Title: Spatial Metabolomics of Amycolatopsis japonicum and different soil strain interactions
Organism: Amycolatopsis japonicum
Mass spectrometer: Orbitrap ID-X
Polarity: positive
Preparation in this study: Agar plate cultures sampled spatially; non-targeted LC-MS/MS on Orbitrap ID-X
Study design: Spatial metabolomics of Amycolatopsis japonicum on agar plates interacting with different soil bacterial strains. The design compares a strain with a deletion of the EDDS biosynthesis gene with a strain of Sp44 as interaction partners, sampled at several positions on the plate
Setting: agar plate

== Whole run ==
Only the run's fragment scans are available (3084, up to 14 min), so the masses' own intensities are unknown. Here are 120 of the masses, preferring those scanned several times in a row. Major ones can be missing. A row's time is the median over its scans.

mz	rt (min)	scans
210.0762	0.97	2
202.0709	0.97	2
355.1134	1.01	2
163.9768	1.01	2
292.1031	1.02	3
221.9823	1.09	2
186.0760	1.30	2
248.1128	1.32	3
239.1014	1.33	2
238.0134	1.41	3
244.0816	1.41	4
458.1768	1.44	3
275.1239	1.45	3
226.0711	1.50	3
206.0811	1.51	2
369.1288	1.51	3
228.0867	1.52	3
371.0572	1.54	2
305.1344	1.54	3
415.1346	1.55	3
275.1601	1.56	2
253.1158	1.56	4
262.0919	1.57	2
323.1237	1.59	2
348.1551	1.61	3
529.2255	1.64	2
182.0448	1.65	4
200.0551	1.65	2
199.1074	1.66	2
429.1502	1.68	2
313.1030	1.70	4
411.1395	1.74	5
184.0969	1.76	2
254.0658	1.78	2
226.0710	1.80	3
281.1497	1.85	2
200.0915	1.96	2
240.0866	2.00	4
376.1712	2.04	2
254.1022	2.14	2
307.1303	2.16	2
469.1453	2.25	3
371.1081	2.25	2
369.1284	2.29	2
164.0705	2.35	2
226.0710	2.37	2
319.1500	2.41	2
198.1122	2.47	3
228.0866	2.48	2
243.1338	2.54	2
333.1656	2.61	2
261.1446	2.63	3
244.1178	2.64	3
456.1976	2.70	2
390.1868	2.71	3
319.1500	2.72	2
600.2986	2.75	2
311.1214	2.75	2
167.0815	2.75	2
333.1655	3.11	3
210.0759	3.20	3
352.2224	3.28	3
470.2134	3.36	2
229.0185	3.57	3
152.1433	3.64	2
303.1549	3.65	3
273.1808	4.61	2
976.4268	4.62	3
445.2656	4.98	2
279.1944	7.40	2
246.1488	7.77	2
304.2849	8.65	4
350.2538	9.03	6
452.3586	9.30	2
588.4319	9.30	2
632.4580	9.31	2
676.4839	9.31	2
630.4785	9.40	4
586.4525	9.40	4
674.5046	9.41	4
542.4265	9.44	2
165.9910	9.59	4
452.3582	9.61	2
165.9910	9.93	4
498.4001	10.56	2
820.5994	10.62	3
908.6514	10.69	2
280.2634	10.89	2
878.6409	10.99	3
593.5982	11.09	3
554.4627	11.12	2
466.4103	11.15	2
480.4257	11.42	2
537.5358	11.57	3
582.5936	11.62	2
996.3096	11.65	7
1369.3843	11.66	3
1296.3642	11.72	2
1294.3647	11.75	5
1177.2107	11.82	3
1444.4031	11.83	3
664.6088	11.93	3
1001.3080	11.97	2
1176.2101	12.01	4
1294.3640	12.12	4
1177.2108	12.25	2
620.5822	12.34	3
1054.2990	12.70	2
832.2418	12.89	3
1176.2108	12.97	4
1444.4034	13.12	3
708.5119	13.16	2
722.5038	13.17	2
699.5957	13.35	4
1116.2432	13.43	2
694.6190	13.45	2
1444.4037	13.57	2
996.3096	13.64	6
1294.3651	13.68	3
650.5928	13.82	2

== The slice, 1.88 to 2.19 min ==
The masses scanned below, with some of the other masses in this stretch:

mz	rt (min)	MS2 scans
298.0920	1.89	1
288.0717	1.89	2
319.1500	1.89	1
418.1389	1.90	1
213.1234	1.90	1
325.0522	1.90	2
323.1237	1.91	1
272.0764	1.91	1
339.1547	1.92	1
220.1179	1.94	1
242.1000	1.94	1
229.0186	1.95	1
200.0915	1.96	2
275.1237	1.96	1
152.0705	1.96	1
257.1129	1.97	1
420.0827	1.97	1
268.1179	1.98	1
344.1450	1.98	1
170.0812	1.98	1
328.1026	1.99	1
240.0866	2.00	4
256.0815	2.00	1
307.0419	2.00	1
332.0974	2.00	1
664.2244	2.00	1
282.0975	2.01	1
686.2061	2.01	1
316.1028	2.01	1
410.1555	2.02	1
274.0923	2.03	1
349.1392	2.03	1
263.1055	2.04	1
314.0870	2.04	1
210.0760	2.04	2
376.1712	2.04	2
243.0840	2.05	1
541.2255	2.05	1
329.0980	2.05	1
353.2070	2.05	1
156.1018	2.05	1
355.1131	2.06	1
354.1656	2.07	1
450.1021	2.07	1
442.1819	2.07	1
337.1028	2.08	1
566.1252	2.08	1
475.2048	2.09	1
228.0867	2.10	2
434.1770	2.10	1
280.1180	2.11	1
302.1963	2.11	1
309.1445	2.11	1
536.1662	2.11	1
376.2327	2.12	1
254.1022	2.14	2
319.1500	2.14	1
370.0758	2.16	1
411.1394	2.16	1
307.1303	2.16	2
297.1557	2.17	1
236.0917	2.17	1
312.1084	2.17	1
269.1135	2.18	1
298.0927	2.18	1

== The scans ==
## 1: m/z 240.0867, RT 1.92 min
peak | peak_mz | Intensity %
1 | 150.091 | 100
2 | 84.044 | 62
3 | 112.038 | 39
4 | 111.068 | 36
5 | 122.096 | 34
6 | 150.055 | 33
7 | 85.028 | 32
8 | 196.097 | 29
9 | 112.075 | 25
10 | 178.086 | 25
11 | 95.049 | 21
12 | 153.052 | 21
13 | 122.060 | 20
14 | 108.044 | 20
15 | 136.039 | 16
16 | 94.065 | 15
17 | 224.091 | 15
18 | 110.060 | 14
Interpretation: Composition C11H14NO5+; not identified further.
Peak formulas, by exact mass:
196.097: C10H14NO3+ (CO2 lost)
178.086: C10H12NO2+ (CH2O3 lost)
150.091: C9H12NO+ (C2H2O4 lost)
150.055: C8H8NO2+ (C3H6O3 lost)
136.039: C7H6NO2+ (C4H8O3 lost)
122.096: C8H12N+ (C3H2O5 lost)
122.060: C7H8NO+ (C4H6O4 lost)
112.075: C6H10NO+ (C5H4O4 lost)
110.060: C6H8NO+ (C5H6O4 lost)
108.044: C6H6NO+ (C5H8O4 lost)
95.049: C6H7O+ (C5H7NO4 lost)
94.065: C6H8N+ (C5H6O5 lost)
85.028: C4H5O2+ (C7H9NO3 lost)
84.044: C4H6NO+ (C7H8O4 lost)

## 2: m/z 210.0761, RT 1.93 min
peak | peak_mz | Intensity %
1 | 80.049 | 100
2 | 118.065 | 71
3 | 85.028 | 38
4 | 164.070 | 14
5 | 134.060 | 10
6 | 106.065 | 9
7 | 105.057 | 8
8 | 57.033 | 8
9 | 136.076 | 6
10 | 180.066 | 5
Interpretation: Composition C10H12NO4+; not identified further.
Peak formulas, by exact mass:
180.066: C9H10NO3+ (CH2O lost)
164.070: C9H10NO2+ (CH2O2 lost)
136.076: C8H10NO+ (C2H2O3 lost)
134.060: C8H8NO+ (C2H4O3 lost)
118.065: C8H8N+ (C2H4O4 lost)
106.065: C7H8N+ (C3H4O4 lost)
85.028: C4H5O2+ (C6H7NO2 lost)
80.049: C5H6N+ (C5H6O4 lost)
57.033: C3H5O+ (C7H7NO3 lost)

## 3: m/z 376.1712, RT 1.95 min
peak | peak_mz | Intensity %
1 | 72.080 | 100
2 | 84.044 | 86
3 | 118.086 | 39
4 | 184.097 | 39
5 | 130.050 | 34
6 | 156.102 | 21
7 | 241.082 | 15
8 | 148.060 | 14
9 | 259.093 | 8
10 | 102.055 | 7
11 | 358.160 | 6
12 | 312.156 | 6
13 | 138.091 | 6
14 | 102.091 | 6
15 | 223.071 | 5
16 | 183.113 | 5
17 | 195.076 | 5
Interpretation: C15H26N3O8+; most likely C15H25N3O8 as [M+H]+. No structure assigned.
Peak formulas, by exact mass:
358.160: C15H24N3O7+ (H2O lost)
312.156: C14H22N3O5+ (CH2O2 + H2O lost)
259.093: C10H15N2O6+ (C5H11NO2 lost)
241.082: C10H13N2O5+ (C5H13NO3 lost)
195.076: C9H11N2O3+ (C6H15NO5 lost)
184.097: C9H14NO3+ (C6H12N2O5 lost)
183.113: C9H15N2O2+ (C6H11NO6 lost)
156.102: C8H14NO2+
148.060: C5H10NO4+
138.091: C8H12NO+
130.050: C5H8NO3+
118.086: C5H12NO2+
102.091: C5H12NO+
102.055: C4H8NO2+
84.044: C4H6NO+
72.080: C4H10N+
Chance of each structure for C15H25N3O8 [M+H]+:
CC(C)C(NC(=O)CCC(NC(=O)CCC(N)C(=O)O)C(=O)O)C(=O)O (in silico) 0.19
none of these 0.81

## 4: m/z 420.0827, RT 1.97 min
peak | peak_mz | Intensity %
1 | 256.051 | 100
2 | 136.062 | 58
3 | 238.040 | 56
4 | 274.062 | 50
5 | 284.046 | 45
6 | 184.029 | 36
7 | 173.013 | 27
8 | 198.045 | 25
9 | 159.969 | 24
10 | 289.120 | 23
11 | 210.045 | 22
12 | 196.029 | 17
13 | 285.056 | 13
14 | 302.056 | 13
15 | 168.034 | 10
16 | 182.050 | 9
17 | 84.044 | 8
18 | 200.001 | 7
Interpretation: Fragments with one fitting formula: 136.062 C5H6N5+, 84.044 C4H6NO+. Commonly read as 136.062 (protonated adenine), though other structures fit.

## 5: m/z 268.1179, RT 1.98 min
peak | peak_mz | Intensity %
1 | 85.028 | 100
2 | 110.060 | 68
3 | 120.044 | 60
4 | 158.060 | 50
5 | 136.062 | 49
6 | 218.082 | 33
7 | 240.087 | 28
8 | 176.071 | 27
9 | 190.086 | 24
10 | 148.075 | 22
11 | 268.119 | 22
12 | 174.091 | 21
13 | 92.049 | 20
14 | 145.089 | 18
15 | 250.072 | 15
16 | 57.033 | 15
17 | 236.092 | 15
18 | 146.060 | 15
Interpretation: C13H18NO5+; most likely C13H17NO5 as [M+H]+. No structure assigned.
Peak formulas, by exact mass:
268.119: precursor
240.087: C11H14NO5+ (C2H4 lost)
236.092: C12H14NO4+ (CH4O lost)
218.082: C12H12NO3+
190.086: C11H12NO2+ (C2H6O3 lost)
176.071: C10H10NO2+ (C3H8O3 lost)
174.091: C11H12NO+ (C2H6O4 lost)
158.060: C10H8NO+
148.075: C9H10NO+ (C4H8O4 lost)
146.060: C9H8NO+ (C4H10O4 lost)
145.089: C10H11N+•
120.044: C7H6NO+ (C6H12O4 lost)
110.060: C6H8NO+ (C7H10O4 lost)
92.049: C6H6N+ (C7H12O5 lost)
85.028: C4H5O2+ (C9H13NO3 lost)
57.033: C3H5O+

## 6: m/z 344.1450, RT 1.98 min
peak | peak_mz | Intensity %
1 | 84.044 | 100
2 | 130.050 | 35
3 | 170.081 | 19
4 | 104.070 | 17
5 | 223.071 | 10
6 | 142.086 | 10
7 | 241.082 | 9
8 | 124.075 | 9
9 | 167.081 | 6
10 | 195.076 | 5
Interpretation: Composition C14H22N3O7+; not identified further.
Peak formulas, by exact mass:
241.082: C10H13N2O5+ (C4H9NO2 lost)
223.071: C10H11N2O4+ (C4H11NO3 lost)
195.076: C9H11N2O3+ (C5H11NO4 lost)
170.081: C8H12NO3+ (C6H10N2O4 lost)
167.081: C8H11N2O2+ (C6H11NO5 lost)
142.086: C7H12NO2+
130.050: C5H8NO3+
124.075: C7H10NO+
104.070: C4H10NO2+
84.044: C4H6NO+

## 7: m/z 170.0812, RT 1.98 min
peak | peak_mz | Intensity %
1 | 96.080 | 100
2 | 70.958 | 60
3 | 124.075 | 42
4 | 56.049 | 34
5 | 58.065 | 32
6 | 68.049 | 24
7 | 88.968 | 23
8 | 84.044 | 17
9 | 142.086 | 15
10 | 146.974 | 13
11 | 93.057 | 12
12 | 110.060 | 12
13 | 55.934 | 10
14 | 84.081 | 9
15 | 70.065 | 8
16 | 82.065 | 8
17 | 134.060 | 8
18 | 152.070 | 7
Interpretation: Composition C8H12NO3+; not identified further.
Peak formulas, by exact mass:
152.070: C8H10NO2+ (H2O lost)
142.086: C7H12NO2+ (CO lost)
134.060: C8H8NO+ (2 H2O lost)
124.075: C7H10NO+ (CH2O2 lost)
110.060: C6H8NO+ (C2H4O2 lost)
96.080: C6H10N+ (C2H2O3 lost)
93.057: C6H7N+•
84.081: C5H10N+ (C3H2O3 lost)
84.044: C4H6NO+ (C4H6O2 lost)
82.065: C5H8N+ (C3H4O3 lost)
70.065: C4H8N+ (C4H4O3 lost)
68.049: C4H6N+ (C4H6O3 lost)
58.065: C3H8N+ (C5H4O3 lost)
56.049: C3H6N+ (C5H6O3 lost)

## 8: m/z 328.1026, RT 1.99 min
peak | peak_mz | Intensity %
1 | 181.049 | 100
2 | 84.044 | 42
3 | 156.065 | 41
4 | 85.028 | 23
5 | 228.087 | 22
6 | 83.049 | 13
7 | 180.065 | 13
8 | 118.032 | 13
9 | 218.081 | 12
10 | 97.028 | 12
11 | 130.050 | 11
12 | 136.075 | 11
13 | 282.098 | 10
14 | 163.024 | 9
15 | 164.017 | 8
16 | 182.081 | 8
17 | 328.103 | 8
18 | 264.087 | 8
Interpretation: C14H18NO8+; most likely C14H17NO8 as [M+H]+. No structure assigned. Likely class: Carboxylic acids and derivatives.
Peak formulas, by exact mass:
328.103: precursor
264.087: C13H14NO5+ (CH2O2 + H2O lost)
228.087: C10H14NO5+ (C4H4O3 lost)
218.081: C12H12NO3+ (C2H6O5 lost)
182.081: C9H12NO3+ (C5H6O5 lost)
181.049: C9H9O4+ (C5H9NO4 lost)
180.065: C9H10NO3+ (C5H8O5 lost)
163.024: C5H7O6+ (C9H11NO2 lost)
156.065: C7H10NO3+ (C7H8O5 lost)
136.075: C8H10NO+ (C6H8O7 lost)
130.050: C5H8NO3+ (C9H10O5 lost)
97.028: C5H5O2+
85.028: C4H5O2+
84.044: C4H6NO+
83.049: C5H7O+

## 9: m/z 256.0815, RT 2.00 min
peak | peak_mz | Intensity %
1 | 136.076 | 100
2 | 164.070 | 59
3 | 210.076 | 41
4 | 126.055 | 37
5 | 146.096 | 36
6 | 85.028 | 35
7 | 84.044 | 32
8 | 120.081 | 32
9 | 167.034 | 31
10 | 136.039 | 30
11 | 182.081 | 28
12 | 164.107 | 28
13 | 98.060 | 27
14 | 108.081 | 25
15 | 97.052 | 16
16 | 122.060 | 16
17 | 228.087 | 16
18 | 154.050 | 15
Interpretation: Composition C11H14NO6+; not identified further.
Peak formulas, by exact mass:
228.087: C10H14NO5+ (CO lost)
210.076: C10H12NO4+ (CH2O2 lost)
182.081: C9H12NO3+ (C2H2O3 lost)
167.034: C8H7O4+ (C3H7NO2 lost)
164.070: C9H10NO2+ (C2H4O4 lost)
154.050: C7H8NO3+ (C4H6O3 lost)
136.076: C8H10NO+ (C3H4O5 lost)
136.039: C7H6NO2+ (C4H8O4 lost)
126.055: C6H8NO2+ (C5H6O4 lost)
122.060: C7H8NO+ (C4H6O5 lost)
120.081: C8H10N+ (C3H4O6 lost)
108.081: C7H10N+ (C4H4O6 lost)
98.060: C5H8NO+ (C6H6O5 lost)
85.028: C4H5O2+ (C7H9NO4 lost)
84.044: C4H6NO+ (C7H8O5 lost)

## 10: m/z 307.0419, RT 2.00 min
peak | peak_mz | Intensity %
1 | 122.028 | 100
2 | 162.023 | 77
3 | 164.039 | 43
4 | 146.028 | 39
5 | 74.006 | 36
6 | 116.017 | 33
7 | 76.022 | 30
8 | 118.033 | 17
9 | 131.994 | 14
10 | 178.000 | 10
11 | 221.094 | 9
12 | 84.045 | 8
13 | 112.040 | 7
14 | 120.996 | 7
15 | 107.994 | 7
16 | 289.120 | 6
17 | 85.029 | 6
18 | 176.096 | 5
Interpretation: Tentatively N,N'-Diacetyl-L-cystine, CC(=O)NC(CSSCC(NC(C)=O)C(=O)O)C(=O)O (C10H16N2O6S2, [M+H-H2O]+). Another ion of the same compound would help confirm this.
Peak formulas, by exact mass:
146.028: C5H8NO2S+ (C5H7NO3S lost)
131.994: C4H6NS2+ (C6H9NO5 lost)
122.028: C3H8NO2S+ (C7H7NO3S lost)
120.996: C3H5O3S+ (C7H10N2O2S lost)
118.033: C4H8NOS+ (C6H7NO4S lost)
116.017: C4H6NOS+ (C6H9NO4S lost)
112.040: C5H6NO2+ (C5H9NO3S2 lost)
107.994: C2H6NS2+ (C8H9NO5 lost)
85.029: C4H5O2+
84.045: C4H6NO+
76.022: C2H6NS+
74.006: C2H4NS+

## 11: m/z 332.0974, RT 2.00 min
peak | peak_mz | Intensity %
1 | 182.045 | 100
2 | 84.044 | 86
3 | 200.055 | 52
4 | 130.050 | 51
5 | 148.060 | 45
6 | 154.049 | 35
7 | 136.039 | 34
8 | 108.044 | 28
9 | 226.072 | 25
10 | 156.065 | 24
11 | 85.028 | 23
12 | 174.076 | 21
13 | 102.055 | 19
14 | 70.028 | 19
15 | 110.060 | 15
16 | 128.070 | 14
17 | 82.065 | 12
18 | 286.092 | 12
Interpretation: Composition C13H18NO9+; not identified further.
Peak formulas, by exact mass:
286.092: C12H16NO7+ (CH2O2 lost)
226.072: C10H12NO5+ (C3H6O4 lost)
200.055: C8H10NO5+ (C5H8O4 lost)
182.045: C8H8NO4+ (C5H10O5 lost)
174.076: C7H12NO4+ (C6H6O5 lost)
156.065: C7H10NO3+ (C6H8O6 lost)
154.049: C7H8NO3+ (C6H10O6 lost)
148.060: C5H10NO4+ (C8H8O5 lost)
136.039: C7H6NO2+ (C6H12O7 lost)
130.050: C5H8NO3+
128.070: C6H10NO2+
110.060: C6H8NO+
108.044: C6H6NO+
102.055: C4H8NO2+
85.028: C4H5O2+
84.044: C4H6NO+
82.065: C5H8N+
70.028: C3H4NO+

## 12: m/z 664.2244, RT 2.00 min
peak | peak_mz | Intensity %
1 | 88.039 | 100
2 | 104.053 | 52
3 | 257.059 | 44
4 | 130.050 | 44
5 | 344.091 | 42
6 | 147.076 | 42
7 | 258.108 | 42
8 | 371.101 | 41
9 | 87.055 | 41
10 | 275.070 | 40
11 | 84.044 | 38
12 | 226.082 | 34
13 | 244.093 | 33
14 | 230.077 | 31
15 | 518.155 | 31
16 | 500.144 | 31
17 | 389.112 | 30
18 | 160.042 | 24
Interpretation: Fragments with one fitting formula: 147.076 C5H11N2O3+, 130.050 C5H8NO3+, 88.039 C3H6NO2+, 87.055 C3H7N2O+, 84.044 C4H6NO+. Commonly read as 84.044 (glutamate or glutamine fragment), though other structures fit.

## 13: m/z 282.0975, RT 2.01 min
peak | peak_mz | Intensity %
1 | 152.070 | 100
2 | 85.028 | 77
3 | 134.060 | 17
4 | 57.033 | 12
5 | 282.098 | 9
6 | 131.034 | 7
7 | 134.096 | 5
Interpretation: Composition C13H16NO6+; not identified further.
Peak formulas, by exact mass:
282.098: precursor
152.070: C8H10NO2+ (C5H6O4 lost)
134.096: C9H12N+ (C4H4O6 lost)
134.060: C8H8NO+ (C5H8O5 lost)
131.034: C5H7O4+ (C8H9NO2 lost)
85.028: C4H5O2+ (C9H11NO4 lost)
57.033: C3H5O+

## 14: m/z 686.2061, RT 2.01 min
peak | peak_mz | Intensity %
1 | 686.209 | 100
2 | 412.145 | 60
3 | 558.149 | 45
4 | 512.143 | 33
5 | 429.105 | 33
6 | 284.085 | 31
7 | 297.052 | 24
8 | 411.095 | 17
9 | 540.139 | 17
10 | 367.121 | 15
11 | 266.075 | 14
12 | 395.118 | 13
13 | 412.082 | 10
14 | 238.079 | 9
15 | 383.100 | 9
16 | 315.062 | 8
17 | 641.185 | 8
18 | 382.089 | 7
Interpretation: Formula candidates: C31H37NNaO15+, score 0.19. Neutral losses: CH3NO to 641.185.

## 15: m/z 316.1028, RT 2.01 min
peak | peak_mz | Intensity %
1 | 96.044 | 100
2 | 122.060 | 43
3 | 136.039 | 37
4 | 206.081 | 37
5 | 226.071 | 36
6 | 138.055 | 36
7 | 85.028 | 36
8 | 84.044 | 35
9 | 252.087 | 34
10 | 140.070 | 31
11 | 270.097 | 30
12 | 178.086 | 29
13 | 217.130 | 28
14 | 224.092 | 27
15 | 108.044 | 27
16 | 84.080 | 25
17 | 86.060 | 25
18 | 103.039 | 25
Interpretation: C13H18NO8+; most likely C13H17NO8 as [M+H]+. No structure assigned.
Peak formulas, by exact mass:
270.097: C12H16NO6+ (CH2O2 lost)
252.087: C12H14NO5+ (CH2O2 + H2O lost)
226.071: C10H12NO5+ (C3H6O3 lost)
224.092: C11H14NO4+ (C2H4O4 lost)
206.081: C11H12NO3+ (C2H6O5 lost)
178.086: C10H12NO2+ (C3H6O6 lost)
140.070: C7H10NO2+ (C6H8O6 lost)
138.055: C7H8NO2+ (C6H10O6 lost)
136.039: C7H6NO2+ (C6H12O6 lost)
122.060: C7H8NO+ (C6H10O7 lost)
108.044: C6H6NO+
103.039: C4H7O3+
96.044: C5H6NO+
86.060: C4H8NO+
85.028: C4H5O2+
84.080: C5H10N+
84.044: C4H6NO+

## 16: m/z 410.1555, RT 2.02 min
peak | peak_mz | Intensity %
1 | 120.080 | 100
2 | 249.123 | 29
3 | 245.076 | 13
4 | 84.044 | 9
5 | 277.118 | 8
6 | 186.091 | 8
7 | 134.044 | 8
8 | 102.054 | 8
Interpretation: [M+H]+ of C18H23N3O8; probably Phe-Glu-Asp, NC(Cc1ccccc1)C(=O)NC(CCC(=O)O)C(=O)NC(CC(=O)O)C(=O)O or a near isomer. Likely class: Polypeptides.
Peak formulas, by exact mass:
277.118: C14H17N2O4+ (C4H7NO4 lost)
249.123: C13H17N2O3+ (C5H7NO5 lost)
245.076: C9H13N2O6+ (C9H11NO2 lost)
186.091: C12H12NO+
134.044: C4H8NO4+
120.080: C8H10N+
102.054: C4H8NO2+
84.044: C4H6NO+

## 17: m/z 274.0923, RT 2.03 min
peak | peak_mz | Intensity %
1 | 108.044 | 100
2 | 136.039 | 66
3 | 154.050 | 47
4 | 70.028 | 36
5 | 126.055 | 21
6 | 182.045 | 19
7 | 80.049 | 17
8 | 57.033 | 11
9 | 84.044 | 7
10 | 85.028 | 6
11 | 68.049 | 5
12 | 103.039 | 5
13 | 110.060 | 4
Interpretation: C11H16NO7+; most likely C11H15NO7 as [M+H]+. No structure assigned.
Peak formulas, by exact mass:
182.045: C8H8NO4+ (C3H8O3 lost)
154.050: C7H8NO3+ (C4H8O4 lost)
136.039: C7H6NO2+ (C4H10O5 lost)
126.055: C6H8NO2+ (C5H8O5 lost)
110.060: C6H8NO+ (C5H8O6 lost)
108.044: C6H6NO+ (C5H10O6 lost)
103.039: C4H7O3+ (C7H9NO4 lost)
85.028: C4H5O2+ (C7H11NO5 lost)
84.044: C4H6NO+ (C7H10O6 lost)
80.049: C5H6N+ (C6H10O7 lost)
70.028: C3H4NO+
68.049: C4H6N+
57.033: C3H5O+
Chance of each structure for C11H15NO7 [M+H]+:
O=C(OCC(O)CO)C1C(=CCO)OC2CC(=O)N21 (in silico) 0.19
O=C(OC(CO)CO)C1C(=CCO)OC2CC(=O)N21 (in silico) 0.03
none of these 0.78

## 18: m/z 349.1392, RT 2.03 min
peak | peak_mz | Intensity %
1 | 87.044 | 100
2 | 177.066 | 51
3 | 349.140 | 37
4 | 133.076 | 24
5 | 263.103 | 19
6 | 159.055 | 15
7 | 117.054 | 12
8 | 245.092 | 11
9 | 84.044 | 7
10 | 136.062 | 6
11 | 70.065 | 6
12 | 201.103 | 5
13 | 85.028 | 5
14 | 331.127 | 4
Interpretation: Best ion formula, uncertain: C17H21N2O6+.
Peak formulas, by exact mass:
349.140: precursor
263.103: C13H15N2O4+ (C4H6O2 lost)
245.092: C13H13N2O3+ (C4H8O3 lost)
177.066: C9H9N2O2+ (C8H12O4 lost)
159.055: C9H7N2O+ (C8H14O5 lost)
133.076: C8H9N2+
117.054: C5H9O3+
87.044: C4H7O2+
85.028: C4H5O2+
84.044: C4H6NO+
70.065: C4H8N+
Chance of each structure for C17H20N2O6 [M+H]+:
COc1cc2c(cc1OCCCC(=O)O)NC(=O)C1CCCN1C2=O 0.06
CC1(C)OC2C(CO)OC(OCn3ncc4ccccc4c3=O)C2O1 0.05
none of these 0.89

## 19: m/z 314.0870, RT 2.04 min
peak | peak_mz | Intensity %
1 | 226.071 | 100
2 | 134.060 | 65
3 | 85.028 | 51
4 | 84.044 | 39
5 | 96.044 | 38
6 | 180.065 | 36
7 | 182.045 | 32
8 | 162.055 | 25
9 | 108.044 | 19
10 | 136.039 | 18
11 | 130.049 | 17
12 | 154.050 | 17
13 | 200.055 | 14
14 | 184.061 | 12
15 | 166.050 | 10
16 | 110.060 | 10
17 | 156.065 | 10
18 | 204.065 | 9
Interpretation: Composition C13H16NO8+; not identified further.
Peak formulas, by exact mass:
226.071: C10H12NO5+ (C3H4O3 lost)
204.065: C11H10NO3+ (C2H6O5 lost)
200.055: C8H10NO5+ (C5H6O3 lost)
184.061: C8H10NO4+ (C5H6O4 lost)
182.045: C8H8NO4+ (C5H8O4 lost)
180.065: C9H10NO3+ (C4H6O5 lost)
166.050: C8H8NO3+ (C5H8O5 lost)
162.055: C9H8NO2+ (C4H8O6 lost)
156.065: C7H10NO3+ (C6H6O5 lost)
154.050: C7H8NO3+ (C6H8O5 lost)
136.039: C7H6NO2+ (C6H10O6 lost)
134.060: C8H8NO+ (C5H8O7 lost)
130.049: C5H8NO3+ (C8H8O5 lost)
110.060: C6H8NO+
108.044: C6H6NO+
96.044: C5H6NO+
85.028: C4H5O2+
84.044: C4H6NO+

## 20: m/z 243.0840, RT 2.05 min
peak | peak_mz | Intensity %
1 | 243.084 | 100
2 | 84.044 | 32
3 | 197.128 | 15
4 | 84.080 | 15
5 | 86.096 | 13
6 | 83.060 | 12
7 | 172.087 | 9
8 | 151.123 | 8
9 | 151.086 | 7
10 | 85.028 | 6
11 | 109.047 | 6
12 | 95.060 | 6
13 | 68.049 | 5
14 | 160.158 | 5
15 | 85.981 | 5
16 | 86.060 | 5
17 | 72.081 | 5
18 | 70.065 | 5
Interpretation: Fragments with one fitting formula: 172.087 C10H10N3+, 95.060 C5H7N2+, 86.060 C4H8NO+, 85.028 C4H5O2+, 84.080 C5H10N+, 84.044 C4H6NO+, 83.060 C4H7N2+, 72.081 C4H10N+, 70.065 C4H8N+, 68.049 C4H6N+. Commonly read as 84.080 (lysine or pipecolate immonium), 84.044 (glutamate or glutamine fragment), though other structures fit.

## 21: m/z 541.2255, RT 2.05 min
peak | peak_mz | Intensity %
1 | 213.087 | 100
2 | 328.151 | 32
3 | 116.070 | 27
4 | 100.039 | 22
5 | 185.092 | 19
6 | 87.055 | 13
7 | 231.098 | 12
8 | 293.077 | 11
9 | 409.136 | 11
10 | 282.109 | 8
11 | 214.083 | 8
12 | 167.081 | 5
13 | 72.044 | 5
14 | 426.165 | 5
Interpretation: Formula candidates: C22H33N6O10+, score 0.12. Fragments with one fitting formula: 116.070 C5H10NO2+, 100.039 C4H6NO2+, 87.055 C3H7N2O+.

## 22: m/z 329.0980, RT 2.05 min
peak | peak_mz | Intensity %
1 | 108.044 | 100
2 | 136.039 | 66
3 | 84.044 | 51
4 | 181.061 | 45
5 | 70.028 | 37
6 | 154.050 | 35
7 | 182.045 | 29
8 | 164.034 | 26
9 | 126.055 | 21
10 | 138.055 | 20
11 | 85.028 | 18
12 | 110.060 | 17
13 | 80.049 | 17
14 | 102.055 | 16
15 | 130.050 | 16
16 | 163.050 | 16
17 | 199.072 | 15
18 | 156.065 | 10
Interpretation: Composition C13H17N2O8+; not identified further. Likely class: Carboxylic acids and derivatives.
Peak formulas, by exact mass:
199.072: C8H11N2O4+ (C5H6O4 lost)
182.045: C8H8NO4+ (C5H9NO4 lost)
181.061: C8H9N2O3+ (C5H8O5 lost)
164.034: C8H6NO3+ (C5H11NO5 lost)
163.050: C8H7N2O2+ (C5H10O6 lost)
156.065: C7H10NO3+ (C6H7NO5 lost)
154.050: C7H8NO3+ (C6H9NO5 lost)
138.055: C7H8NO2+ (C6H9NO6 lost)
136.039: C7H6NO2+ (C6H11NO6 lost)
130.050: C5H8NO3+ (C8H9NO5 lost)
126.055: C6H8NO2+
110.060: C6H8NO+
108.044: C6H6NO+
102.055: C4H8NO2+
85.028: C4H5O2+
84.044: C4H6NO+
80.049: C5H6N+
70.028: C3H4NO+

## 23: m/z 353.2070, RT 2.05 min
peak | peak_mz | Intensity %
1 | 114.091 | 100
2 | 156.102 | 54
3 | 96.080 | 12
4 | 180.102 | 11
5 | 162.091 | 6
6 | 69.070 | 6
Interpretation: Best ion formula, uncertain: C18H29N2O5+.
Peak formulas, by exact mass:
180.102: C10H14NO2+ (C8H15NO3 lost)
162.091: C10H12NO+ (C8H17NO4 lost)
156.102: C8H14NO2+ (C10H15NO3 lost)
114.091: C6H12NO+
96.080: C6H10N+
69.070: C5H9+

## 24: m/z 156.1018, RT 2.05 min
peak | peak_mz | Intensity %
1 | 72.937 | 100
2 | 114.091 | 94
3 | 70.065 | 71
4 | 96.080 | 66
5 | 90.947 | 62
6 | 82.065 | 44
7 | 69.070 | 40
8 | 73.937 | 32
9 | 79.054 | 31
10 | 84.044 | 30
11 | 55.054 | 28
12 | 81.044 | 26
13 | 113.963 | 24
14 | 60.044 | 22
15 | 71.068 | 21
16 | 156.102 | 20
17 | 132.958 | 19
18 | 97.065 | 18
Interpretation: C8H14NO2+; most likely C8H13NO2 as [M+H]+. No structure assigned.
Peak formulas, by exact mass:
156.102: precursor
114.091: C6H12NO+ (C2H2O lost)
97.065: C6H9O+ (C2H5NO lost)
96.080: C6H10N+ (C2H4O2 lost)
84.044: C4H6NO+ (C4H8O lost)
82.065: C5H8N+ (C3H6O2 lost)
79.054: C6H7+ (C2H7NO2 lost)
70.065: C4H8N+ (C4H6O2 lost)
69.070: C5H9+ (C3H5NO2 lost)
60.044: C2H6NO+ (C6H8O lost)
55.054: C4H7+ (C4H7NO2 lost)

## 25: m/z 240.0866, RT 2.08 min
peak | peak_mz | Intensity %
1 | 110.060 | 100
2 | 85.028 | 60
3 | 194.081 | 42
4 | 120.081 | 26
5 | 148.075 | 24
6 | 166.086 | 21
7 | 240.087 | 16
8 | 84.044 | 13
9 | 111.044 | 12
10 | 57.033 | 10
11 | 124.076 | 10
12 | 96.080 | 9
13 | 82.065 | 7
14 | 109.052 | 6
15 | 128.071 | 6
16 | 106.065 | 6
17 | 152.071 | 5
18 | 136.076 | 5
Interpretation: Composition C11H14NO5+; not identified further.
Peak formulas, by exact mass:
240.087: precursor
194.081: C10H12NO3+ (CH2O2 lost)
166.086: C9H12NO2+ (C2H2O3 lost)
152.071: C8H10NO2+ (C3H4O3 lost)
148.075: C9H10NO+ (C2H4O4 lost)
136.076: C8H10NO+ (C3H4O4 lost)
128.071: C6H10NO2+ (C5H4O3 lost)
124.076: C7H10NO+ (C4H4O4 lost)
120.081: C8H10N+ (C3H4O5 lost)
111.044: C6H7O2+ (C5H7NO3 lost)
110.060: C6H8NO+ (C5H6O4 lost)
106.065: C7H8N+ (C4H6O5 lost)
96.080: C6H10N+ (C5H4O5 lost)
85.028: C4H5O2+ (C7H9NO3 lost)
84.044: C4H6NO+ (C7H8O4 lost)
82.065: C5H8N+ (C6H6O5 lost)
57.033: C3H5O+ (C8H9NO4 lost)

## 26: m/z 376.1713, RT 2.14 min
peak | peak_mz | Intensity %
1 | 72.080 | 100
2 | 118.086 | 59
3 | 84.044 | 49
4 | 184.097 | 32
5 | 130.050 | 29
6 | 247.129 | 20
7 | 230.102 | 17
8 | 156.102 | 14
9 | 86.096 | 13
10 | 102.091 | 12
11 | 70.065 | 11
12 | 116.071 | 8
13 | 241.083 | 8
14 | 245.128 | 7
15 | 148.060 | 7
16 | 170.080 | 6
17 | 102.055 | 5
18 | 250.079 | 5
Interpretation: C15H26N3O8+; most likely C15H25N3O8 as [M+H]+. No structure assigned.
Peak formulas, by exact mass:
247.129: C10H19N2O5+ (C5H7NO3 lost)
245.128: C14H17N2O2+
230.102: C10H16NO5+ (C5H10N2O3 lost)
184.097: C9H14NO3+ (C6H12N2O5 lost)
170.080: C8H12NO3+
156.102: C8H14NO2+
148.060: C5H10NO4+
130.050: C5H8NO3+
118.086: C5H12NO2+
116.071: C5H10NO2+
102.091: C5H12NO+
102.055: C4H8NO2+
86.096: C5H12N+
84.044: C4H6NO+
72.080: C4H10N+
70.065: C4H8N+
Chance of each structure for C15H25N3O8 [M+H]+:
CC(C)C(NC(=O)CCC(NC(=O)CCC(N)C(=O)O)C(=O)O)C(=O)O (in silico) 0.19
none of these 0.81

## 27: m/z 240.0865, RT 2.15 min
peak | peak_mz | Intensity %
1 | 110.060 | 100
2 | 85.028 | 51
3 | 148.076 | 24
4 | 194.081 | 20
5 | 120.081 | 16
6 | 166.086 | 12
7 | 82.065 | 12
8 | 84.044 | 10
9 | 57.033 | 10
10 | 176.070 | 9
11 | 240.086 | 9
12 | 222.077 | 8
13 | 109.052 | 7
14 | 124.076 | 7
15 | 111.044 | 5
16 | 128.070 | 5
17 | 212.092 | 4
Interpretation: Composition C11H14NO5+; not identified further.
Peak formulas, by exact mass:
240.086: precursor
222.077: C11H12NO4+ (H2O lost)
212.092: C10H14NO4+ (CO lost)
194.081: C10H12NO3+ (CH2O2 lost)
176.070: C10H10NO2+ (CH2O2 + H2O lost)
166.086: C9H12NO2+ (C2H2O3 lost)
148.076: C9H10NO+ (C2H4O4 lost)
128.070: C6H10NO2+ (C5H4O3 lost)
124.076: C7H10NO+ (C4H4O4 lost)
120.081: C8H10N+ (C3H4O5 lost)
111.044: C6H7O2+ (C5H7NO3 lost)
110.060: C6H8NO+ (C5H6O4 lost)
85.028: C4H5O2+ (C7H9NO3 lost)
84.044: C4H6NO+ (C7H8O4 lost)
82.065: C5H8N+ (C6H6O5 lost)
57.033: C3H5O+ (C8H9NO4 lost)

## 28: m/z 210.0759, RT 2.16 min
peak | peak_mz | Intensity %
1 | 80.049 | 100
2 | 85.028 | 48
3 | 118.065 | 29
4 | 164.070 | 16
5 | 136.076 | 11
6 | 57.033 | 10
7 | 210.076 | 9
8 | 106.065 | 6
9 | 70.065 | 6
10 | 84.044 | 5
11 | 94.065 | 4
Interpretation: Composition C10H12NO4+; not identified further.
Peak formulas, by exact mass:
210.076: precursor
164.070: C9H10NO2+ (CH2O2 lost)
136.076: C8H10NO+ (C2H2O3 lost)
118.065: C8H8N+ (C2H4O4 lost)
106.065: C7H8N+ (C3H4O4 lost)
94.065: C6H8N+ (C4H4O4 lost)
85.028: C4H5O2+ (C6H7NO2 lost)
84.044: C4H6NO+ (C6H6O3 lost)
80.049: C5H6N+ (C5H6O4 lost)
70.065: C4H8N+ (C6H4O4 lost)
57.033: C3H5O+ (C7H7NO3 lost)

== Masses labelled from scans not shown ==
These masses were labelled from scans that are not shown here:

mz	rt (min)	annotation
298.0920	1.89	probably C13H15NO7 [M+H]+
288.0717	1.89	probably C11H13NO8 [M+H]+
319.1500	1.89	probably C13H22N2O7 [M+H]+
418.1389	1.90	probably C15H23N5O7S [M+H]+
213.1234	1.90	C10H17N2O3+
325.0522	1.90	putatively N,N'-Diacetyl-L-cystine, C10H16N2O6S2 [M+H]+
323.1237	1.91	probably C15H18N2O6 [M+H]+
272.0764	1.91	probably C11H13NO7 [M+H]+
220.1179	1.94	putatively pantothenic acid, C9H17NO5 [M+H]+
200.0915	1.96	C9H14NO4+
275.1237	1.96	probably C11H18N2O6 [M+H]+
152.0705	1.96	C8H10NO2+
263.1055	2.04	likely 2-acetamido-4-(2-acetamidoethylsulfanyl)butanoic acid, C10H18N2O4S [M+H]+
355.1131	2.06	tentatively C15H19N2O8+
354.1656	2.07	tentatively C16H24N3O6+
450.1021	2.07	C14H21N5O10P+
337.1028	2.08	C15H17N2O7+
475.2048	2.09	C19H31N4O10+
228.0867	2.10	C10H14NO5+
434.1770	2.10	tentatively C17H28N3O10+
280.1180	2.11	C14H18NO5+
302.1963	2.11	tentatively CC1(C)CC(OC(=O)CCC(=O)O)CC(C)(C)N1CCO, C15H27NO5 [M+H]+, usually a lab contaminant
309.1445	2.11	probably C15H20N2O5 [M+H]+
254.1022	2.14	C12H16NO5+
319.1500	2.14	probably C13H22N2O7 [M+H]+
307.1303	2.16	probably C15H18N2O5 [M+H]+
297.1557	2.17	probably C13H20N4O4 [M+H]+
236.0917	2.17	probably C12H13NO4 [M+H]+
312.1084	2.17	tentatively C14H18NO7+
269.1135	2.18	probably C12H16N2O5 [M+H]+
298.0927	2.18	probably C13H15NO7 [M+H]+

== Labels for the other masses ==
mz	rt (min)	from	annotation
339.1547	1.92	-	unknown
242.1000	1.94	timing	probably [M+Na]+ of the molecule that gives 220.1179 (putatively pantothenic acid)
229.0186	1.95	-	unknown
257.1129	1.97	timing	probably [M+H-H2O]+ of the molecule that gives 275.1237 (C11H18N2O6)
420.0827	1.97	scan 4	unknown
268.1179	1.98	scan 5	probably C13H17NO5 [M+H]+
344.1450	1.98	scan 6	C14H22N3O7+
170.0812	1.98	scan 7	C8H12NO3+
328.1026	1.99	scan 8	probably C14H17NO8 [M+H]+
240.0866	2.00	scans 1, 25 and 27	C11H14NO5+
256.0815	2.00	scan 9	C11H14NO6+
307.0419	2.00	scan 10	tentatively N,N'-Diacetyl-L-cystine, C10H16N2O6S2 [M+H-H2O]+
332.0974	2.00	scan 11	C13H18NO9+
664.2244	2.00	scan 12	unknown
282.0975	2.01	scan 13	C13H16NO6+
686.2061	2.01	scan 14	unknown
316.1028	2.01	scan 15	probably C13H17NO8 [M+H]+
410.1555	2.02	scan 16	likely Phe-Glu-Asp or an isomer, C18H23N3O8 [M+H]+
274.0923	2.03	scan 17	probably C11H15NO7 [M+H]+
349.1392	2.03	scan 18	tentatively C17H21N2O6+
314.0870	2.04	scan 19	C13H16NO8+
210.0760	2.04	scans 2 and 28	C10H12NO4+
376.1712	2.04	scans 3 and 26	probably C15H25N3O8 [M+H]+
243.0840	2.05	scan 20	unknown
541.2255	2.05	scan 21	unknown
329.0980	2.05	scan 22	C13H17N2O8+
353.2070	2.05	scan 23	tentatively C18H29N2O5+
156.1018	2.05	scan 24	probably C8H13NO2 [M+H]+
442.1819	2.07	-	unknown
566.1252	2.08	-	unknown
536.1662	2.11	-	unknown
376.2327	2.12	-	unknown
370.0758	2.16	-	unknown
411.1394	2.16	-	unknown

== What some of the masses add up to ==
- At 1.94 min, 2 masses probably come from one molecule, putatively pantothenic acid (C9H17NO5): 220.1179 [M+H]+ and 242.1000 [M+Na]+.
- At 1.96 min, 2 masses probably come from one molecule, C11H18N2O6: 275.1237 [M+H]+ and 257.1129 [M+H-H2O]+.